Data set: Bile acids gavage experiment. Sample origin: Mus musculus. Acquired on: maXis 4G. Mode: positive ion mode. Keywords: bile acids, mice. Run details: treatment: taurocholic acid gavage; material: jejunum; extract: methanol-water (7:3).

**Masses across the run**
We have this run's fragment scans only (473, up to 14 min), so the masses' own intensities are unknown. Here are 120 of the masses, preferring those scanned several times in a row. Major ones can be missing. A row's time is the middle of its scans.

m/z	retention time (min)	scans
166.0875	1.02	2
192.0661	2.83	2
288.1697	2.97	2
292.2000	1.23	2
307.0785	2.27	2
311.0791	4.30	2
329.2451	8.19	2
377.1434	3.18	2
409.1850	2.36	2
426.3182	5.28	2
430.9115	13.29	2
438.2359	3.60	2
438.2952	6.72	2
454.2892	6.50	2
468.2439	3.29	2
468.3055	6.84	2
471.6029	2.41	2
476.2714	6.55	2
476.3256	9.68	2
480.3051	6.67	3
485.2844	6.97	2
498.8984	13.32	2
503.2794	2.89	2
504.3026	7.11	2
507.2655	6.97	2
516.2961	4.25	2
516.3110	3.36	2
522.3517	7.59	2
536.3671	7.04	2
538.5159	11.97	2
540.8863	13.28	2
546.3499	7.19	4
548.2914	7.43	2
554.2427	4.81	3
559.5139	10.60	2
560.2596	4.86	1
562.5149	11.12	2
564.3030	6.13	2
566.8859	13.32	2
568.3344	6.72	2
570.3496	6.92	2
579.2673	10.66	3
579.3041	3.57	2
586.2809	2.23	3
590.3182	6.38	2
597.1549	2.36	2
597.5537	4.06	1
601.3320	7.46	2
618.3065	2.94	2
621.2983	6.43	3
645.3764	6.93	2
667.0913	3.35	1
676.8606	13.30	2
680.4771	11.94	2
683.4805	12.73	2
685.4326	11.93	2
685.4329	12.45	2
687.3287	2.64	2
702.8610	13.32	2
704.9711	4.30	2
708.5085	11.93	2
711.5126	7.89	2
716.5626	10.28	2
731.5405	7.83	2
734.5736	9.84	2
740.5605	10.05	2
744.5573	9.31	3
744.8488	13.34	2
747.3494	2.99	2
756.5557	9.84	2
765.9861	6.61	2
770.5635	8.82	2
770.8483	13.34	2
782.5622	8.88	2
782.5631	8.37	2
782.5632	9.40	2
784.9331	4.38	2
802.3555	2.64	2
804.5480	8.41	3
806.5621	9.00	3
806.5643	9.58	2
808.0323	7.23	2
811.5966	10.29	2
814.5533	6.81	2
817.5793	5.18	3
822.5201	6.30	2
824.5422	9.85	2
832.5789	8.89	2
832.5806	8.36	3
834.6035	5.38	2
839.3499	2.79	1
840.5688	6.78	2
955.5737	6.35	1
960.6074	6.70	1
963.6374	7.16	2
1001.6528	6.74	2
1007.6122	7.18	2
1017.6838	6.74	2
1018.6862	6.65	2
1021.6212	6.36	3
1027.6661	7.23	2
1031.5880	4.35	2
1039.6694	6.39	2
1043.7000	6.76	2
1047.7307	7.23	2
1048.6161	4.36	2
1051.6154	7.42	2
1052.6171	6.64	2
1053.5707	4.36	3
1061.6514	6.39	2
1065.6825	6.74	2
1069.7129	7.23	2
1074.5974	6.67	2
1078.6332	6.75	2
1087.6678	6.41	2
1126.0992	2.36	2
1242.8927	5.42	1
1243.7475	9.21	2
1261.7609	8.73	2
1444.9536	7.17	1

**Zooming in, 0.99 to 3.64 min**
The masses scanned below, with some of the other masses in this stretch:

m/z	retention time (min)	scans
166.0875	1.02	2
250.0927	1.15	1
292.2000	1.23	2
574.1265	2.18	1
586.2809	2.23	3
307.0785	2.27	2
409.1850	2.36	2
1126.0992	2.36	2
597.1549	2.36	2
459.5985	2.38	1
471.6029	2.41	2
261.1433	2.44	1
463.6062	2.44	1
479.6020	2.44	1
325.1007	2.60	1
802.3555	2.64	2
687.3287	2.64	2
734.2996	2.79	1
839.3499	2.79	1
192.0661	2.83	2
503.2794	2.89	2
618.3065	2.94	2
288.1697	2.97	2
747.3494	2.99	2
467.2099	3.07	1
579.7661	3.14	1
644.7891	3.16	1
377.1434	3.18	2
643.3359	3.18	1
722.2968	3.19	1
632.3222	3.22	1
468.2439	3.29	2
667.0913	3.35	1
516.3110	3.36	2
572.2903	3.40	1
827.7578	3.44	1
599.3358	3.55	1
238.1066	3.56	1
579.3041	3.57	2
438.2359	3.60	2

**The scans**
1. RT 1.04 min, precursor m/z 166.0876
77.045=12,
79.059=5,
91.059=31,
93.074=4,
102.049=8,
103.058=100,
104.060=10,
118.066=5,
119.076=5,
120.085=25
Tentative composition C9H12NO2+. Some main peaks are unassigned, so the spectrum may be mixed.

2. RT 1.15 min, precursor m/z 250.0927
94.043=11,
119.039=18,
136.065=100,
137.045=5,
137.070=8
Composition C10H12N5O3+; not identified further. This scan alone may not settle the call.

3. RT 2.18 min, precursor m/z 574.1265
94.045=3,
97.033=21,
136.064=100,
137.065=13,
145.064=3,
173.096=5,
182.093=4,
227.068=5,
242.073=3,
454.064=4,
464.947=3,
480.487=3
C19H25N7O12P+; most likely C19H24N7O12P as [M+H]+. No structure assigned. Confidence 0.97.
Possible structures for C19H24N7O12P [M+H]+ (probability): Nc1ncnc2c1ncn2C1OC(CO)C(OP(=O)(O)OCC2OC(n3ccc(=O)[nH]c3=O)C(O)C2O)C1O (0.25); Uridylyladenosine, Nc1ncnc2c1ncn2C1OC(COP(=O)(O)OC2C(CO)OC(n3ccc(=O)[nH]c3=O)C2O)C(O)C1O (0.17); none of these (0.58)

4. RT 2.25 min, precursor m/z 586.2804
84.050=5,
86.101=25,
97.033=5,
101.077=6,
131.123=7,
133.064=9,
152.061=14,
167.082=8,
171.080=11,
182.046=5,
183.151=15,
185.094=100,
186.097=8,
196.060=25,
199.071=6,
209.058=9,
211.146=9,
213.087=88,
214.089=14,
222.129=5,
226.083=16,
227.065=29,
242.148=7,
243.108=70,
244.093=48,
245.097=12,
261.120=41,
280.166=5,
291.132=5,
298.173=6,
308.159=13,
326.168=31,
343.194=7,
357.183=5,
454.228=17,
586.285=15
C24H40N7O10+; most likely C24H39N7O10 as [M+H]+. No structure assigned. Confidence 0.98. Likely class: Polypeptides.
Possible structures for C24H39N7O10 [M+H]+ (probability): CC(C)CC(NC(=O)C1CCCN1C(=O)C(N)CC(=O)O)C(=O)NC(CCC(N)=O)C(=O)NC(CC(N)=O)C(=O)O (in silico) (0.12); none of these (0.88)
Peak assignments: 167.082: C8H11N2O2+; 171.080: C10H9N3+•; 196.060: C9H10NO4+; 199.071: C8H11N2O4+; 213.087: C9H13N2O4+; 222.129: C16H16N+; 244.093: C9H14N3O5+; 261.120: C9H17N4O5+; 280.166: C14H22N3O3+; 298.173: C9H24N5O6+; 326.168: C10H24N5O7+; 357.183: C20H25N2O4+; 586.285: precursor

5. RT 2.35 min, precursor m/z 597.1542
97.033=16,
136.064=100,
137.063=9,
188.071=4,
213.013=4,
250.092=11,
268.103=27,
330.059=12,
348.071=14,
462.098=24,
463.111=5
C20H26N10O10P+; most likely C20H25N10O10P as [M+H]+. No structure assigned. Confidence 0.98. Likely class: Purine nucleotides.
Possible structures for C20H25N10O10P [M+H]+ (probability): Nc1ncnc2c1ncn2C1OC(COP(=O)(O)OC2C(CO)OC(n3cnc4c(N)ncnc43)C2O)C(O)C1O (0.46); Nc1ncnc2c1ncn2C1OC(COP(=O)(O)OC2C(O)C(CO)OC2n2cnc3c(N)ncnc32)C(O)C1O (0.18); Nc1ncnc2c1ncn2C1OC(COP(=O)(O)OCC2OC(n3cnc4c(N)ncnc43)C(O)C2O)C(O)C1O (0.03); Nc1ncnc2c1ncn2C1OC(CO)C(OP(=O)(O)OC2C(CO)OC(n3cnc4c(N)ncnc43)C2O)C1O (0.03); none of these (0.30)

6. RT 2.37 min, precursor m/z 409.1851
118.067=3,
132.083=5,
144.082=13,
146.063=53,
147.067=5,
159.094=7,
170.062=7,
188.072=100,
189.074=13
C22H25N4O4+; most likely C22H24N4O4 as [M+H]+. No structure assigned. This scan alone may not settle the call. Confidence 0.88.
Peak assignments: 188.072: C11H10NO2+

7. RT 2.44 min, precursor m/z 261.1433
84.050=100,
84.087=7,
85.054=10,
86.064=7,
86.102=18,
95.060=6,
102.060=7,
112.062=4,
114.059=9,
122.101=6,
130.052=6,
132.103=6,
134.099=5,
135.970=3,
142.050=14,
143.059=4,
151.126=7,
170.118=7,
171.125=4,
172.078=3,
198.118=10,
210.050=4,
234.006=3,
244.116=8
Tentative composition C11H21N2O5+. Some main peaks are unassigned, so the spectrum may be mixed.

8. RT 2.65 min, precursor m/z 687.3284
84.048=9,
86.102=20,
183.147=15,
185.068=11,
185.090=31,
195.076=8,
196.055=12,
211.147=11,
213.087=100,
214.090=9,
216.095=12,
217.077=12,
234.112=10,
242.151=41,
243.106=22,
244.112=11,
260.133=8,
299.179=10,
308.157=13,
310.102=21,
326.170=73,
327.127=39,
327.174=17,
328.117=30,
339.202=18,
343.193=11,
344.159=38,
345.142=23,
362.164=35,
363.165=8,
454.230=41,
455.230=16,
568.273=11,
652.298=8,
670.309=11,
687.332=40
C28H47N8O12+; most likely C28H46N8O12 as [M+H]+. No structure assigned. Confidence 0.87.
Peak assignments: 185.068: C6H9N4O3+; 195.076: C9H11N2O3+; 213.087: C9H13N2O4+; 217.077: C15H9N2+; 234.112: C13H16NO3+; 242.151: C11H20N3O3+; 308.157: C10H22N5O6+; 568.273: C24H38N7O9+; 652.298: C28H42N7O11+; 670.309: C28H44N7O12+; 687.332: precursor

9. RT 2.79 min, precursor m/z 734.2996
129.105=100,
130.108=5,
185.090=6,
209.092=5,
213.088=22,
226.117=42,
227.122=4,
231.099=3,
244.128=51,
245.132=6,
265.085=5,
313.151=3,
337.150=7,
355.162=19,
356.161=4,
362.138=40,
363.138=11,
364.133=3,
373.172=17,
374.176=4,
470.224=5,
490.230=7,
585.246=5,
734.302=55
C29H48N7O13S+; most likely C29H47N7O13S as [M+H]+. No structure assigned. Confidence 0.94.
Peak assignments: 209.092: C10H13N2O3+; 734.302: precursor

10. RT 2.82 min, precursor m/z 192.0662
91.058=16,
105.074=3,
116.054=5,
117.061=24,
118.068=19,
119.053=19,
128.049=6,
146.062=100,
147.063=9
Composition C10H10NO3+; not identified further.

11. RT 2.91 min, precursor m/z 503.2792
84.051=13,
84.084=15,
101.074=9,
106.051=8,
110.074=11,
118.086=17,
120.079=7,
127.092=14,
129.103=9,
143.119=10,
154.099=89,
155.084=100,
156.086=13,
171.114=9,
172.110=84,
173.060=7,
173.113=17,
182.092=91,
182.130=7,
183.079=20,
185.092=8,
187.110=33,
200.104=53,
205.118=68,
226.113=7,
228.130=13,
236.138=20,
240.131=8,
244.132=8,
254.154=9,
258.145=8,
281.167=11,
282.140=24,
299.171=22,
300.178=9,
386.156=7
C21H39N6O8+; most likely C21H38N6O8 as [M+H]+. No structure assigned. Confidence 0.85. Likely class: Carboxylic acids and derivatives.
Possible structures for C21H38N6O8 [M+H]+ (probability): CC(NC(=O)C(N)CCC(N)=O)C(=O)NC(C(=O)NC(CO)C(=O)NC(C(=O)O)C(C)C)C(C)C (in silico) (0.22); none of these (0.78)
Peak assignments: 106.051: C3H8NO3+; 118.086: C5H12NO2+; 129.103: C6H13N2O+; 143.119: C7H15N2O+; 154.099: C7H12N3O+; 173.060: C11H9O2+; 182.092: C8H12N3O2+; 182.130: C9H16N3O+; 183.079: C11H9N3+•; 185.092: C8H13N2O3+; 187.110: C11H13N3+•; 200.104: C8H14N3O3+; 205.118: C8H17N2O4+; 228.130: C5H18N5O5+; 240.131: C6H18N5O5+; 254.154: C17H20NO+; 258.145: C11H20N3O4+; 282.140: C8H20N5O6+; 300.178: C10H26N3O7+; 386.156: C16H24N3O8+

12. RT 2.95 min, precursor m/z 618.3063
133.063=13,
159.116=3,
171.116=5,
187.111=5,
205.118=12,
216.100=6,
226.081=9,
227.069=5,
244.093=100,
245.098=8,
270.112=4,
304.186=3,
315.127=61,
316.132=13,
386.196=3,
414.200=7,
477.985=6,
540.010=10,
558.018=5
C25H44N7O11+; most likely C25H43N7O11 as [M+H]+. No structure assigned. Confidence 0.90. Likely class: Carboxylic acids and derivatives.
Possible structures for C25H43N7O11 [M+H]+ (probability): CC(NC(=O)C(CCC(N)=O)NC(=O)C(N)CC(=O)O)C(=O)NC(C(=O)NC(CO)C(=O)NC(C(=O)O)C(C)C)C(C)C (in silico) (0.12); none of these (0.88)
Peak assignments: 133.063: C7H7N3+•; 205.118: C8H17N2O4+; 216.100: C9H10N7+; 227.069: C10H7N6O+; 244.093: C9H14N3O5+

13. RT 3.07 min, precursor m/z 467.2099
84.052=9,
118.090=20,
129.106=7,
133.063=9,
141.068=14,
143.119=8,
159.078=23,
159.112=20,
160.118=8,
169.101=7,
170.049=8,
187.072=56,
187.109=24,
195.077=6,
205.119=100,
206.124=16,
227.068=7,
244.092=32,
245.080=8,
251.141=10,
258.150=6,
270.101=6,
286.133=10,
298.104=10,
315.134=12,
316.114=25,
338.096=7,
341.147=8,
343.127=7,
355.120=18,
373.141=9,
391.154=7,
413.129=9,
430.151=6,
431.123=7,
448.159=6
C21H31N4O8+; most likely C21H30N4O8 as [M+H]+. No structure assigned. This scan alone may not settle the call. Confidence 0.74.
Possible structures for C21H30N4O8 [M+H]+ (probability): CC(N)C(=O)NC(CCC(=O)O)C(=O)NC(C(=O)NC(Cc1ccccc1)C(=O)O)C(C)O (0.16); none of these (0.84)
Peak assignments: 159.078: C9H9N3+•; 169.101: C13H13+; 187.072: C7H11N2O4+; 195.077: C9H11N2O3+; 205.119: C8H17N2O4+; 227.068: C9H11N2O5+; 244.092: C9H14N3O5+; 251.141: C13H19N2O3+; 258.150: C16H20NO2+; 286.133: C19H16N3+; 298.104: C12H16N3O6+; 315.134: C17H19N2O4+; 316.114: C12H18N3O7+; 341.147: C14H21N4O6+; 373.141: C19H21N2O6+

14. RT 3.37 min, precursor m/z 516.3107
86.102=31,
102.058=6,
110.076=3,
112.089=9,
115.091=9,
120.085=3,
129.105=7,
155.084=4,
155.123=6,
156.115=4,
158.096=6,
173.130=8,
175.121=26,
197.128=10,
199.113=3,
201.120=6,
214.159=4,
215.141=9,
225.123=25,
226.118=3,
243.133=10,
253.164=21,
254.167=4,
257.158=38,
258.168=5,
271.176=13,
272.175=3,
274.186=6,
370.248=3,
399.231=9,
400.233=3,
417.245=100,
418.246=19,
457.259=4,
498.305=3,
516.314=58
C22H42N7O7+; most likely C22H41N7O7 as [M+H]+. No structure assigned. Confidence 0.88.
Peak assignments: 197.128: C10H17N2O2+; 215.141: C10H19N2O3+; 225.123: C11H17N2O3+; 253.164: C11H25O6+; 257.158: C6H21N6O5+; 258.168: C9H20N7O2+; 271.176: C12H23N4O3+; 417.245: C17H33N6O6+; 516.314: precursor

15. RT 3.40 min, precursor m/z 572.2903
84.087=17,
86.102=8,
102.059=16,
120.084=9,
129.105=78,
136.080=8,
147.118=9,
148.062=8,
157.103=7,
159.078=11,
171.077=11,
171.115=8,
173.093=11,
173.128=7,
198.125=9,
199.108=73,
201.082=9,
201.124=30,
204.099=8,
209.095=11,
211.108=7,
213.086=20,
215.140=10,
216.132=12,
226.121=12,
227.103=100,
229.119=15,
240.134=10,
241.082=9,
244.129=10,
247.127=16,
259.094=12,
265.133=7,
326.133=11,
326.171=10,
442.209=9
Tentative composition C25H42N5O10+. This scan alone may not settle the call. Confidence 0.68.
Peak assignments: 147.118: C11H15+; 148.062: C6H6N5+; 171.077: C7H11N2O3+; 173.093: C7H13N2O3+; 199.108: C9H15N2O3+; 201.124: C9H17N2O3+; 204.099: C7H14N3O4+; 211.108: C10H15N2O3+; 215.140: C10H19N2O3+; 227.103: C10H15N2O4+; 229.119: C10H17N2O4+; 240.134: C11H18N3O3+; 241.082: C10H13N2O5+; 244.129: C10H18N3O4+; 259.094: C10H15N2O6+; 326.171: C15H24N3O5+

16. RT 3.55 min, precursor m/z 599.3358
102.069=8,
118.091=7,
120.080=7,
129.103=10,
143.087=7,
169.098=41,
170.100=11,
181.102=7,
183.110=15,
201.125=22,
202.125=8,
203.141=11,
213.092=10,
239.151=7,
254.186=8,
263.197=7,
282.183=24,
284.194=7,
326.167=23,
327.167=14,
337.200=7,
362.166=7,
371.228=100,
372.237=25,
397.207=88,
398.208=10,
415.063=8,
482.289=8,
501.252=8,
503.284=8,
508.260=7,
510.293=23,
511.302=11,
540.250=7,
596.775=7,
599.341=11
C27H47N6O9+; most likely C27H46N6O9 as [M+H]+. No structure assigned. Confidence 0.87. Likely class: Polypeptides.
Peak assignments: 120.080: C8H10N+; 129.103: C6H13N2O+; 169.098: C8H13N2O2+; 181.102: C14H13+; 183.110: C4H15N4O4+; 203.141: C12H17N3+•; 213.092: C14H13O2+; 239.151: C11H19N4O2+; 284.194: C9H26N5O5+; 362.166: C13H24N5O7+; 482.289: C24H40N3O7+; 503.284: C21H39N6O8+; 510.293: C24H40N5O7+; 599.341: precursor

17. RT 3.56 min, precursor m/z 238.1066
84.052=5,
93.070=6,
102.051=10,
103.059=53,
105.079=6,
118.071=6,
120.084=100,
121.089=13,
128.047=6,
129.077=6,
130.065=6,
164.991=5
Composition C12H16NO4+; not identified further. This scan alone may not settle the call. Some main peaks are unassigned, so the spectrum may be mixed.

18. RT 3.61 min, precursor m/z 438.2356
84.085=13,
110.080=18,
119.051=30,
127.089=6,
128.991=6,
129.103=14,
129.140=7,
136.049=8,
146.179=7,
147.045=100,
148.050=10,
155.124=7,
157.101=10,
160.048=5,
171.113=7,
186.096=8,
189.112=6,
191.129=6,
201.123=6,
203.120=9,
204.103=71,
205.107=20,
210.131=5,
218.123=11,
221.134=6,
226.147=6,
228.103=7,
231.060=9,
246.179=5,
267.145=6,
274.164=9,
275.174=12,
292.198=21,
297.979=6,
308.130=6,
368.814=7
[M+H]+ of C25H31N3O4, probably Dicoumaroyl Spermidine, O=C(C=Cc1ccc(O)cc1)NCCCCNCCCNC(=O)C=Cc1ccc(O)cc1. Confidence 0.78.
Possible structures for C25H31N3O4 [M+H]+ (probability): Dicoumaroyl Spermidine, O=C(C=Cc1ccc(O)cc1)NCCCCNCCCNC(=O)C=Cc1ccc(O)cc1 (0.78); O=C1CC(c2ccc(O)cc2)NCCCN(C(=O)C=Cc2ccc(O)cc2)CCCCN1 (0.03); none of these (0.19)
Peak assignments: 129.103: C6H13N2O+; 147.045: C9H7O2+ coumaroyl acylium; 157.101: C12H13+; 171.113: C8H15N2O2+; 189.112: C9H17O4+; 201.123: C9H17N2O3+; 204.103: C12H14NO2+ from *CCCNC(=O)C=Cc1ccc(O)cc1; 221.134: C17H17+; 228.103: C14H14NO2+; 275.174: C16H23N2O2+; 308.130: C19H18NO3+

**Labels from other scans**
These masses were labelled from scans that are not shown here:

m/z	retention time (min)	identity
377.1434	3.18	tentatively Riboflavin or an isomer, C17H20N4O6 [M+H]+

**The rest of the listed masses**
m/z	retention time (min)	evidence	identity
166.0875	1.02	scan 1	tentatively C9H12NO2+ (the spectrum may be mixed)
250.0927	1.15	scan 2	probably C10H12N5O3+
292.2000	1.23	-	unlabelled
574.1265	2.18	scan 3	probably C19H24N7O12P [M+H]+
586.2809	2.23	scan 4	probably C24H39N7O10 [M+H]+
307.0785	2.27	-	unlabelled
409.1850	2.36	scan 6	probably C22H24N4O4 [M+H]+
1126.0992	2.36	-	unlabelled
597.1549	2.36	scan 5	probably C20H25N10O10P [M+H]+
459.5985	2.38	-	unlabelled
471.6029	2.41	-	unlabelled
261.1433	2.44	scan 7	tentatively C11H21N2O5+ (the spectrum may be mixed)
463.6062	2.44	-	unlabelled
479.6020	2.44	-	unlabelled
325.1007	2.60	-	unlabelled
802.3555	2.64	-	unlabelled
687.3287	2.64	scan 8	probably C28H46N8O12 [M+H]+
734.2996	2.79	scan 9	probably C29H47N7O13S [M+H]+
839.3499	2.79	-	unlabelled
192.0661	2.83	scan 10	probably C10H10NO3+
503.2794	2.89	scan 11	probably C21H38N6O8 [M+H]+
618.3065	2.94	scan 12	probably C25H43N7O11 [M+H]+
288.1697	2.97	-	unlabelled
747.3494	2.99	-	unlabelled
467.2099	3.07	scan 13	probably C21H30N4O8 [M+H]+
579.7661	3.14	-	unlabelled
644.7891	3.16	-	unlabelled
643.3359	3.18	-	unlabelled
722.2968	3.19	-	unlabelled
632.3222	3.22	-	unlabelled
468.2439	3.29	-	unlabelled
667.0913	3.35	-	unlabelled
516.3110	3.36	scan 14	probably C22H41N7O7 [M+H]+
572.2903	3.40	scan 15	tentatively C25H42N5O10+
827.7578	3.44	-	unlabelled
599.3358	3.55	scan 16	probably C27H46N6O9 [M+H]+
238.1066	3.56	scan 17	probably C12H16NO4+ (the spectrum may be mixed)
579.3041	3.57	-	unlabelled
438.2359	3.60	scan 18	likely Dicoumaroyl Spermidine, C25H31N3O4 [M+H]+